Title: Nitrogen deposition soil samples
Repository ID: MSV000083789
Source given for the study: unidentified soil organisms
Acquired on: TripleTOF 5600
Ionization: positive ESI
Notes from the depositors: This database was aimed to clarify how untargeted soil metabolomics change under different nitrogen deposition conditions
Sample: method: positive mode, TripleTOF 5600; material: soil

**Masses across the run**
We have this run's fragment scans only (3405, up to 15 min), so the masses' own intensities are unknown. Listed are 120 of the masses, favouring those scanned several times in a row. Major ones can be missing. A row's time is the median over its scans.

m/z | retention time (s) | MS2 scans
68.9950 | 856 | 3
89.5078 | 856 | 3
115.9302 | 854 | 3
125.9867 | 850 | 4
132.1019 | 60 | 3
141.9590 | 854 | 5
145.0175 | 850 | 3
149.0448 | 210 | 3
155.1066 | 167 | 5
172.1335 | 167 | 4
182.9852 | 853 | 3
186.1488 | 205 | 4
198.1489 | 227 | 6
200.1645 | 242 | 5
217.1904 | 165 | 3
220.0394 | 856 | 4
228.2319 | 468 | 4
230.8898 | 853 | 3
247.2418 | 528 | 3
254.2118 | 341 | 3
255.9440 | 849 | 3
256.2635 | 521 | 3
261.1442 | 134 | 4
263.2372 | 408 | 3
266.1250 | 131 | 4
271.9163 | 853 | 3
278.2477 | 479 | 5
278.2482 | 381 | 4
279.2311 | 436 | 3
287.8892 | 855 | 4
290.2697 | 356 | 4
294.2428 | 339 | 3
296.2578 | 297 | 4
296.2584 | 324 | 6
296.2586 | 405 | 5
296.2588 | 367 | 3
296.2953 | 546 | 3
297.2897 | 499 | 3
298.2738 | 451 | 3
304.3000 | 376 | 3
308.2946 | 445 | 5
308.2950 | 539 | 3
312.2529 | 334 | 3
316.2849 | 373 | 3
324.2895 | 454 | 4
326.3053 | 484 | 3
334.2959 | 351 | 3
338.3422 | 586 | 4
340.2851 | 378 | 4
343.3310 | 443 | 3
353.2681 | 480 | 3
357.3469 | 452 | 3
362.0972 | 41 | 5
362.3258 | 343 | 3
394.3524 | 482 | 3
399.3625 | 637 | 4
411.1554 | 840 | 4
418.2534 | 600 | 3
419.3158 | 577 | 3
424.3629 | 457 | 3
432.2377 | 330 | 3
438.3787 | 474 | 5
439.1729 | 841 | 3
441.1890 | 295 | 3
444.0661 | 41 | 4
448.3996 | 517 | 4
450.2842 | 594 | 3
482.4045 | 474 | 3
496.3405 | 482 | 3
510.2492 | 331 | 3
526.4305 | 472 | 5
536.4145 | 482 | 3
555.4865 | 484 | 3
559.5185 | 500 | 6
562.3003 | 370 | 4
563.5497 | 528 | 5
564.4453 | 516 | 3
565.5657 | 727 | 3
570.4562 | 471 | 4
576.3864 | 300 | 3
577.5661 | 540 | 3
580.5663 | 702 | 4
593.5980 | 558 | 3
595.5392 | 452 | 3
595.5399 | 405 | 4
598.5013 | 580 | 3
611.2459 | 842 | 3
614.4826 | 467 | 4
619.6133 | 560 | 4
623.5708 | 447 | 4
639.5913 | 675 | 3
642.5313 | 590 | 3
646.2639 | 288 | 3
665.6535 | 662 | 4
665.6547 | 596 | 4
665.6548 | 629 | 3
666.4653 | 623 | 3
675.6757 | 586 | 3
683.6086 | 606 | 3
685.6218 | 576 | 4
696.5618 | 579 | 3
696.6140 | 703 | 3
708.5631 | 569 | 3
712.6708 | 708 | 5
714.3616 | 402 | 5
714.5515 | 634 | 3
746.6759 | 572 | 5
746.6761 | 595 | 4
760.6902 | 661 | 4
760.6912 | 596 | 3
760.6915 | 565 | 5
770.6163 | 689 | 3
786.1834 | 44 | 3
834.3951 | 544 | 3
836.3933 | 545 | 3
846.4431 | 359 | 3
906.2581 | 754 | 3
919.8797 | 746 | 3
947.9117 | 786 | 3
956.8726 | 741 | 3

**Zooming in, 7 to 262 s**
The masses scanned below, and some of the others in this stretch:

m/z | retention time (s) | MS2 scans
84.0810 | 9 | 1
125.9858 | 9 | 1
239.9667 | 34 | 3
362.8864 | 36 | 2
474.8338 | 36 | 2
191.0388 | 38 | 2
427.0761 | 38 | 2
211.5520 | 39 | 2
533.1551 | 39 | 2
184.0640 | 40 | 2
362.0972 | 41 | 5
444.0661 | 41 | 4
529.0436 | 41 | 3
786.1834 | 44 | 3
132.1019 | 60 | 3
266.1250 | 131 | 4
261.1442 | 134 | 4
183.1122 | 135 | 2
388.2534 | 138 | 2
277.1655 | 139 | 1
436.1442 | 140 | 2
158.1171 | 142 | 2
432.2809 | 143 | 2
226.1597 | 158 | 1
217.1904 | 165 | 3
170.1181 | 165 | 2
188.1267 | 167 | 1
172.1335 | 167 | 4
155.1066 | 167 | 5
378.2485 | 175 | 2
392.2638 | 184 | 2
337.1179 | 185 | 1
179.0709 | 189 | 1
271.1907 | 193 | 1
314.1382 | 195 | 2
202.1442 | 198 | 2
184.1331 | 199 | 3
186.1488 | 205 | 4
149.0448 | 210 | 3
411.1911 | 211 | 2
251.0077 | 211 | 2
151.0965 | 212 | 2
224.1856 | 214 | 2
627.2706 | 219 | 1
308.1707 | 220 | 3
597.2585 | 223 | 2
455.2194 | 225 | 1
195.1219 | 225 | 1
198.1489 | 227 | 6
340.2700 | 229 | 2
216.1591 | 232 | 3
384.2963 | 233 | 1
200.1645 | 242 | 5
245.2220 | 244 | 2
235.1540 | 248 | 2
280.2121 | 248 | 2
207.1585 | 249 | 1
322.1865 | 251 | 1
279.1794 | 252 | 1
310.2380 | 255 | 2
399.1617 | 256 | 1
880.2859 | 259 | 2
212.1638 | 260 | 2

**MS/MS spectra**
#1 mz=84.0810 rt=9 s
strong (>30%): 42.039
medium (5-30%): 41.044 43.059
Tentative composition C5H10N+. Some main peaks are unassigned, so the spectrum may be mixed.

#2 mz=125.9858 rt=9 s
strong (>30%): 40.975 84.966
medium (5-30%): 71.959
Reads as inorganic or metal-containing ion. Confidence 0.80.

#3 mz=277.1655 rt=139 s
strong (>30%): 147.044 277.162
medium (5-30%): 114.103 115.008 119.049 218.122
Level 2: Coumaroyl agmatine | C14H20N4O2 | [M+H]+ | c1cc(C=CC(=O)NCCCCN=C(N)N)ccc1O.
Peak formulas, by exact mass: 114.103: C5H12N3+ (*CCCCN=C(N)N); 119.049: C8H7O+ (*C=Cc1ccc(O)cc1); 147.044: C9H7O2+ coumaroyl acylium

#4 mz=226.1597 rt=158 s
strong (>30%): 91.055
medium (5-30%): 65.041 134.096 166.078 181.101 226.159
Composition C16H20N+; not identified further. Confidence 1.00. Likely class: Benzene and substituted derivatives.
Peak formulas, by exact mass: 91.055: C7H7+; 134.096: C9H12N+ (loss of C7H8); 181.101: C14H13+ (loss of C2H7N); 226.159: C16H20N+ (precursor)

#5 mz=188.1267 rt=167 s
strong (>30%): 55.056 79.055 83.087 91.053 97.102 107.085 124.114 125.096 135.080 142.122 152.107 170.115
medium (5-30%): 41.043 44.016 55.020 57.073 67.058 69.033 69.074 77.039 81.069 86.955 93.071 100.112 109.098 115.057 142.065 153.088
Ion C9H18NO3+, likely [M+H]+ of C9H17NO3; structure open. Confidence 0.98. Likely class: Fatty Acyls.
Possible structures for C9H17NO3 [M+H]+ (probability): 9-amino-9-oxononanoic acid, NC(=O)CCCCCCCC(=O)O 0.44; not listed 0.56
Peak formulas, by exact mass: 69.033: C4H5O+; 77.039: C6H5+; 79.055: C6H7+; 81.069: C6H9+; 83.087: C6H11+; 91.053: C7H7+; 93.071: C7H9+; 97.102: C7H13+ (loss of C2H5NO3); 100.112: C6H14N+ (loss of C3H4O3); 107.085: C8H11+; 125.096: C8H13O+ (loss of CH5NO2); 135.080: C9H11O+ (loss of 2 H2O + NH3); 142.122: C8H16NO+ (loss of CH2O2); 152.107: C9H14NO+ (loss of 2 H2O)

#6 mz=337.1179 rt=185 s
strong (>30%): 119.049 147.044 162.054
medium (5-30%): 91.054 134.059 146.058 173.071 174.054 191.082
Composition C19H17N2O4+; not identified further. Confidence 0.98.
Peak formulas, by exact mass: 91.054: C7H7+; 119.049: C8H7O+; 134.059: C8H8NO+; 146.058: C9H8NO+; 147.044: C9H7O2+; 162.054: C9H8NO2+; 173.071: C10H9N2O+; 174.054: C10H8NO2+; 191.082: C10H11N2O2+

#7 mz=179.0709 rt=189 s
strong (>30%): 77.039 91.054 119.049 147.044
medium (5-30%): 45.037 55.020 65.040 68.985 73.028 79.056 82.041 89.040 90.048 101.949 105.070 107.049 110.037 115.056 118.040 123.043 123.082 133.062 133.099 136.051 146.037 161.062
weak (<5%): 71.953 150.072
Ion C10H11O3+, likely [M+H]+ of C10H10O3; structure open. Confidence 0.96.
Possible structures for C10H10O3 [M+H]+ (probability): Coniferyl aldehyde, COc1cc(C=CC=O)ccc1O 0.12; 3-(3-hydroxy-4-methoxyphenyl)prop-2-enal, COc1ccc(C=CC=O)cc1O 0.08; 7-methoxy-2H-chromen-8-ol, COc1ccc2c(c1O)OCC=C2 0.03; not listed 0.77
Peak formulas, by exact mass: 65.040: C5H5+; 73.028: C3H5O2+; 77.039: C6H5+; 79.056: C6H7+; 89.040: C7H5+ (loss of C3H6O3); 91.054: C7H7+ (loss of C3H4O3); 105.070: C8H9+ (loss of C2H2O3); 107.049: C7H7O+ (loss of C3H4O2); 119.049: C8H7O+ (loss of C2H4O2); 123.043: C7H7O2+ (loss of C3H4O); 147.044: C9H7O2+ (loss of CH4O)

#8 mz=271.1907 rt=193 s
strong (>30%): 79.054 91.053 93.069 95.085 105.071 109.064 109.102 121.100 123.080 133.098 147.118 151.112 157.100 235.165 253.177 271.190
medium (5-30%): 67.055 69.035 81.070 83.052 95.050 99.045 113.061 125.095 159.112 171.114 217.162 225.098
Composition C15H27O4+; not identified further. Confidence 0.96.
Peak formulas, by exact mass: 67.055: C5H7+; 69.035: C4H5O+; 79.054: C6H7+; 81.070: C6H9+; 91.053: C7H7+; 93.069: C7H9+; 95.050: C6H7O+; 95.085: C7H11+; 99.045: C5H7O2+; 105.071: C8H9+; 109.064: C7H9O+; 109.102: C8H13+; 113.061: C6H9O2+; 121.100: C9H13+; 123.080: C8H11O+; 125.095: C8H13O+; 151.112: C10H15O+; 157.100: C12H13+; 253.177: C15H25O3+ (loss of H2O); 271.190: C15H27O4+ (precursor)

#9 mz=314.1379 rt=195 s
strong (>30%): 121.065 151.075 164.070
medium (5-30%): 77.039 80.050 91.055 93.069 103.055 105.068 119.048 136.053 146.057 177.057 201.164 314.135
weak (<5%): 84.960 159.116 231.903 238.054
Composition C18H20NO4+; not identified further. Confidence 1.00.
Peak formulas, by exact mass: 77.039: C6H5+; 80.050: C5H6N+; 91.055: C7H7+; 93.069: C7H9+; 103.055: C8H7+; 105.068: C8H9+; 119.048: C8H7O+; 121.065: C8H9O+; 151.075: C9H11O2+; 159.116: C12H15+; 164.070: C9H10NO2+; 314.135: C18H20NO4+ (precursor)

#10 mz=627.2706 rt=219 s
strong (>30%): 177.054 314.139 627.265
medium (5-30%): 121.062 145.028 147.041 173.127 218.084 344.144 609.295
Composition C36H39N2O8+; not identified further. Confidence 1.00. Likely class: Phenols.
Peak formulas, by exact mass: 121.062: C3H9N2O3+; 145.028: C9H5O2+; 147.041: C4H7N2O4+; 173.127: C8H17N2O2+; 177.054: C10H9O3+; 314.139: C18H20NO4+; 344.144: C26H18N+; 627.265: C36H39N2O8+ (precursor)

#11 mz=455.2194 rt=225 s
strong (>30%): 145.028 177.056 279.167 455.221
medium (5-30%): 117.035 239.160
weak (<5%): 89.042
Ion C25H31N2O6+, likely [M+H]+ of C25H30N2O6; structure open. Confidence 0.98. Likely class: Cinnamic acids and derivatives.
Possible structures for C25H30N2O6 [M+H]+ (probability): COc1cc(C=CC(=O)NCCCCCNC(=O)C=Cc2ccc(O)c(OC)c2)ccc1O (in silico) 0.21; not listed 0.79
Peak formulas, by exact mass: 145.028: C9H5O2+; 177.056: C10H9O3+; 239.160: C9H23N2O5+; 455.221: C25H31N2O6+ (precursor)

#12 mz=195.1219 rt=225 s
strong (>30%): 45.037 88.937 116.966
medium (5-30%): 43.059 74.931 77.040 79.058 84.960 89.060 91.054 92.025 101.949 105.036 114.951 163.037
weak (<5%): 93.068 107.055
Small ions: 91.054 C7H7+, 89.060 C4H9O2+. Often a marker: 89.060 (polyethylene glycol unit); isomers are possible. No formula scored well. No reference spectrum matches.

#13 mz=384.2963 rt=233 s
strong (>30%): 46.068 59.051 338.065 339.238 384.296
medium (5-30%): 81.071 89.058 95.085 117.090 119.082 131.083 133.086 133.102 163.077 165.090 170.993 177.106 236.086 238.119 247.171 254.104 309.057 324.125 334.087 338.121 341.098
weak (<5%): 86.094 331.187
Losses from the precursor: C2H7N to 339.238. Small ions: 81.071 C6H9+. No formula scored well. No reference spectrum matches.

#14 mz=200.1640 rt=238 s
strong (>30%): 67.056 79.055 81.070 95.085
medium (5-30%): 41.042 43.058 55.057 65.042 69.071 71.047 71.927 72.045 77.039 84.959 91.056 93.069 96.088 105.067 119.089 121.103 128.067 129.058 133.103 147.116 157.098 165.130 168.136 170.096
Composition C11H22NO2+; not identified further. Confidence 0.98.
Peak formulas, by exact mass: 67.056: C5H7+; 69.071: C5H9+; 72.045: C3H6NO+; 77.039: C6H5+; 79.055: C6H7+; 81.070: C6H9+; 91.056: C7H7+; 93.069: C7H9+; 95.085: C7H11+; 147.116: C11H15+ (loss of 2 H2O + NH3)

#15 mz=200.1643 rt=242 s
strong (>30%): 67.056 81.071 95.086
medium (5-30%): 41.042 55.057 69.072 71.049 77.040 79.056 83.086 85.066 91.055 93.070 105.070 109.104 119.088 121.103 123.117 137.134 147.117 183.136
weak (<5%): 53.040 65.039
Composition C11H22NO2+; not identified further. Confidence 0.98.
Peak formulas, by exact mass: 65.039: C5H5+; 71.049: C4H7O+; 77.040: C6H5+; 81.071: C6H9+; 83.086: C6H11+; 85.066: C5H9O+; 91.055: C7H7+; 93.070: C7H9+; 95.086: C7H11+; 105.070: C8H9+; 123.117: C9H15+ (loss of C2H7NO2); 147.117: C11H15+ (loss of 2 H2O + NH3)

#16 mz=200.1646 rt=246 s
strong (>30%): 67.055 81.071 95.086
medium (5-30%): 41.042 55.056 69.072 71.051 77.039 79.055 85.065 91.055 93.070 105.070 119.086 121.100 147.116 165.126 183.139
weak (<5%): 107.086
Composition C11H22NO2+; not identified further. Confidence 0.98.
Peak formulas, by exact mass: 67.055: C5H7+; 77.039: C6H5+; 79.055: C6H7+; 81.071: C6H9+; 85.065: C5H9O+; 91.055: C7H7+; 93.070: C7H9+; 95.086: C7H11+; 105.070: C8H9+; 107.086: C8H11+; 119.086: C9H11+; 121.100: C9H13+; 147.116: C11H15+ (loss of 2 H2O + NH3); 183.139: C11H19O2+ (loss of NH3)

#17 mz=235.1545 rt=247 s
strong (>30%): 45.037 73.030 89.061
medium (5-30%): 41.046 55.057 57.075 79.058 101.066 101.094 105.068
Ion C11H23O5+, likely [M+H]+ of C11H22O5; structure open. Confidence 0.97. Likely class: Carboxylic acids and derivatives.
Possible structures for C11H22O5 [M+H]+ (probability): 2-[2-(2-butoxyethoxy)ethoxy]ethyl formate, CCCCOCCOCCOCCOC=O 0.20; not listed 0.80
Peak formulas, by exact mass: 73.030: C3H5O2+; 89.061: C4H9O2+

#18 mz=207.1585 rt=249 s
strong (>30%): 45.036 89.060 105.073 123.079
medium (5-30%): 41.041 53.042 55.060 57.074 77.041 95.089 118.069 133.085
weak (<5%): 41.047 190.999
Composition C10H23O4+; not identified further. Some main peaks are unassigned, so the spectrum may be mixed.

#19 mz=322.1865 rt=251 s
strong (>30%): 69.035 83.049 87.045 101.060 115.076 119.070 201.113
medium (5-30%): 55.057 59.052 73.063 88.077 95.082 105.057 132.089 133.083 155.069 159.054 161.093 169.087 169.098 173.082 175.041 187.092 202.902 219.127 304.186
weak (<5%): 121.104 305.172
Composition C14H28NO7+; not identified further. Confidence 1.00. Likely class: Carboxylic acids and derivatives.
Peak formulas, by exact mass: 69.035: C4H5O+; 83.049: C5H7O+; 87.045: C4H7O2+; 101.060: C5H9O2+; 115.076: C6H11O2+; 119.070: C5H11O3+; 155.069: C8H11O3+; 169.087: C9H13O3+; 173.082: C8H13O4+; 201.113: C10H17O4+

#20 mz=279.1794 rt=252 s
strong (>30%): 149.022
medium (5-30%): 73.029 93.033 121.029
Tentative composition C13H27O6+.

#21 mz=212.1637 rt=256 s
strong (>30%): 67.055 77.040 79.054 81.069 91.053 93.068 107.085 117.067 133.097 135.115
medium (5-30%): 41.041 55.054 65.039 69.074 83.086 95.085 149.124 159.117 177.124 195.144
Composition C12H22NO2+; not identified further. Confidence 0.99.
Peak formulas, by exact mass: 55.054: C4H7+; 65.039: C5H5+; 67.055: C5H7+; 77.040: C6H5+; 79.054: C6H7+; 81.069: C6H9+; 83.086: C6H11+; 91.053: C7H7+; 95.085: C7H11+; 107.085: C8H11+; 159.117: C12H15+ (loss of 2 H2O + NH3)

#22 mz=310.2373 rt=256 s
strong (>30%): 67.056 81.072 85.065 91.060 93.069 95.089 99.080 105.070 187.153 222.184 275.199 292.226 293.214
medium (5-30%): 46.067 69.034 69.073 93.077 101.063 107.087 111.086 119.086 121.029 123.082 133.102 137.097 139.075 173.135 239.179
Composition C18H32NO3+; not identified further. Confidence 0.99.
Peak formulas, by exact mass: 67.056: C5H7+; 69.034: C4H5O+; 85.065: C5H9O+; 93.069: C7H9+; 99.080: C6H11O+; 105.070: C8H9+; 119.086: C9H11+; 121.029: C7H5O2+; 123.082: C8H11O+; 133.102: C10H13+; 137.097: C9H13O+; 139.075: C8H11O2+; 222.184: C14H24NO+ (loss of C4H8O2); 239.179: C18H23+; 275.199: C18H27O2+ (loss of H2O + NH3); 292.226: C18H30NO2+ (loss of H2O)

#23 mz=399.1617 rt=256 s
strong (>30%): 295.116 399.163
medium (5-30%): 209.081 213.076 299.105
Ion C17H28NaO9+, likely [M+Na]+ of C17H28O9; structure open. Confidence 0.92. Likely class: Carboxylic acids and derivatives.
Possible structures for C17H28O9 [M+Na]+ (probability): COC(=O)CC(C)OC(=O)CC(C)OC(=O)CC(C)OC(=O)CC(C)O (in silico) 0.15; not listed 0.85
Peak formulas, by exact mass: 209.081: C11H13O4+; 213.076: C10H13O5+; 399.163: C17H28NaO9+ (precursor)

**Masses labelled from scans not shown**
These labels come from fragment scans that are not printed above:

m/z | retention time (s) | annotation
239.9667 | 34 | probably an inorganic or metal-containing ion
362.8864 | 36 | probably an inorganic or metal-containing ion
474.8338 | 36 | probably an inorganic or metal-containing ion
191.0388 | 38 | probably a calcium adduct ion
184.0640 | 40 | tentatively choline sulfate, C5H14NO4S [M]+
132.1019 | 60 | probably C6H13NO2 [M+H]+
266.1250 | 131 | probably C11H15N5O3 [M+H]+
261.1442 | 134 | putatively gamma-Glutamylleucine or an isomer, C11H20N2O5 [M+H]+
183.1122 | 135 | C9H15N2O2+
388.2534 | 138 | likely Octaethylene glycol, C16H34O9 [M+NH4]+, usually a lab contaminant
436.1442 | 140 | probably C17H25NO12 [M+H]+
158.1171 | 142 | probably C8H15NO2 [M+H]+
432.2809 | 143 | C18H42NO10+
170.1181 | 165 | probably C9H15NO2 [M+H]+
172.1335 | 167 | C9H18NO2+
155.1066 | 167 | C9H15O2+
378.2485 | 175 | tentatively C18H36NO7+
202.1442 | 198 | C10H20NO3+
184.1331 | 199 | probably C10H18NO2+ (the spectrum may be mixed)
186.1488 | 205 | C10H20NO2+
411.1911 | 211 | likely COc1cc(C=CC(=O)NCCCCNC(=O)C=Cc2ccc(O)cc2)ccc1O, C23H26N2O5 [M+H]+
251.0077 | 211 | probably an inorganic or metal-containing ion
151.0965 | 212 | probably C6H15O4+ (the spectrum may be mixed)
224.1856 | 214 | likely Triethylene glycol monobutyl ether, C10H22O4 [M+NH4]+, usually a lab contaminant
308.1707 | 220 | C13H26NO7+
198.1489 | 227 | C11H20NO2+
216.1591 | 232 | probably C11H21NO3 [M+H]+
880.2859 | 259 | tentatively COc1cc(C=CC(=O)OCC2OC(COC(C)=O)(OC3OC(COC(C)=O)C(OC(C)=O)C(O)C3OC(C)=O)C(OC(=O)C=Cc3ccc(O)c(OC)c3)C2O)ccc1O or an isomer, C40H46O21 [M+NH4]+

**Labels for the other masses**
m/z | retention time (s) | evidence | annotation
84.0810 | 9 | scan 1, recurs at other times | tentatively C5H10N+ (the spectrum may be mixed) (perhaps background, or a peak's tail)
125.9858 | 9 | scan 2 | probably an inorganic or metal-containing ion
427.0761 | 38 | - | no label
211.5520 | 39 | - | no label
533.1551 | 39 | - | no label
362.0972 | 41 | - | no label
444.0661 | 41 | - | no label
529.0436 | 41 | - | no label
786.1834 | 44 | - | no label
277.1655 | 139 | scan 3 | putatively Coumaroyl agmatine, C14H20N4O2 [M+H]+
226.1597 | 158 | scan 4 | C16H20N+
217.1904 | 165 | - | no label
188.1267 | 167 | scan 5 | probably C9H17NO3 [M+H]+
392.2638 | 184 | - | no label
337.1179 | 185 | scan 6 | C19H17N2O4+
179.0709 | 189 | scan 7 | probably C10H10O3 [M+H]+
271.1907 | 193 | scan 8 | C15H27O4+
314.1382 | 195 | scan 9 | C18H20NO4+
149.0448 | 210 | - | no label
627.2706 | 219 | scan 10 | C36H39N2O8+
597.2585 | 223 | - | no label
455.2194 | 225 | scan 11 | probably C25H30N2O6 [M+H]+
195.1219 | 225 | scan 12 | no label
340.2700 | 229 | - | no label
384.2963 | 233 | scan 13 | no label
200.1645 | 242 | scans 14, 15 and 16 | C11H22NO2+
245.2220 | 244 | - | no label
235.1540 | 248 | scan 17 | probably C11H22O5 [M+H]+
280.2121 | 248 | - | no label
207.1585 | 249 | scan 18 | probably C10H23O4+ (the spectrum may be mixed)
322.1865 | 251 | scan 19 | C14H28NO7+
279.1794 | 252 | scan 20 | tentatively C13H27O6+
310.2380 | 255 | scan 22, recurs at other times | C18H32NO3+ (perhaps background, or a peak's tail)
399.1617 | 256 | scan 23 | probably C17H28O9 [M+Na]+
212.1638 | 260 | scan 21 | C12H22NO2+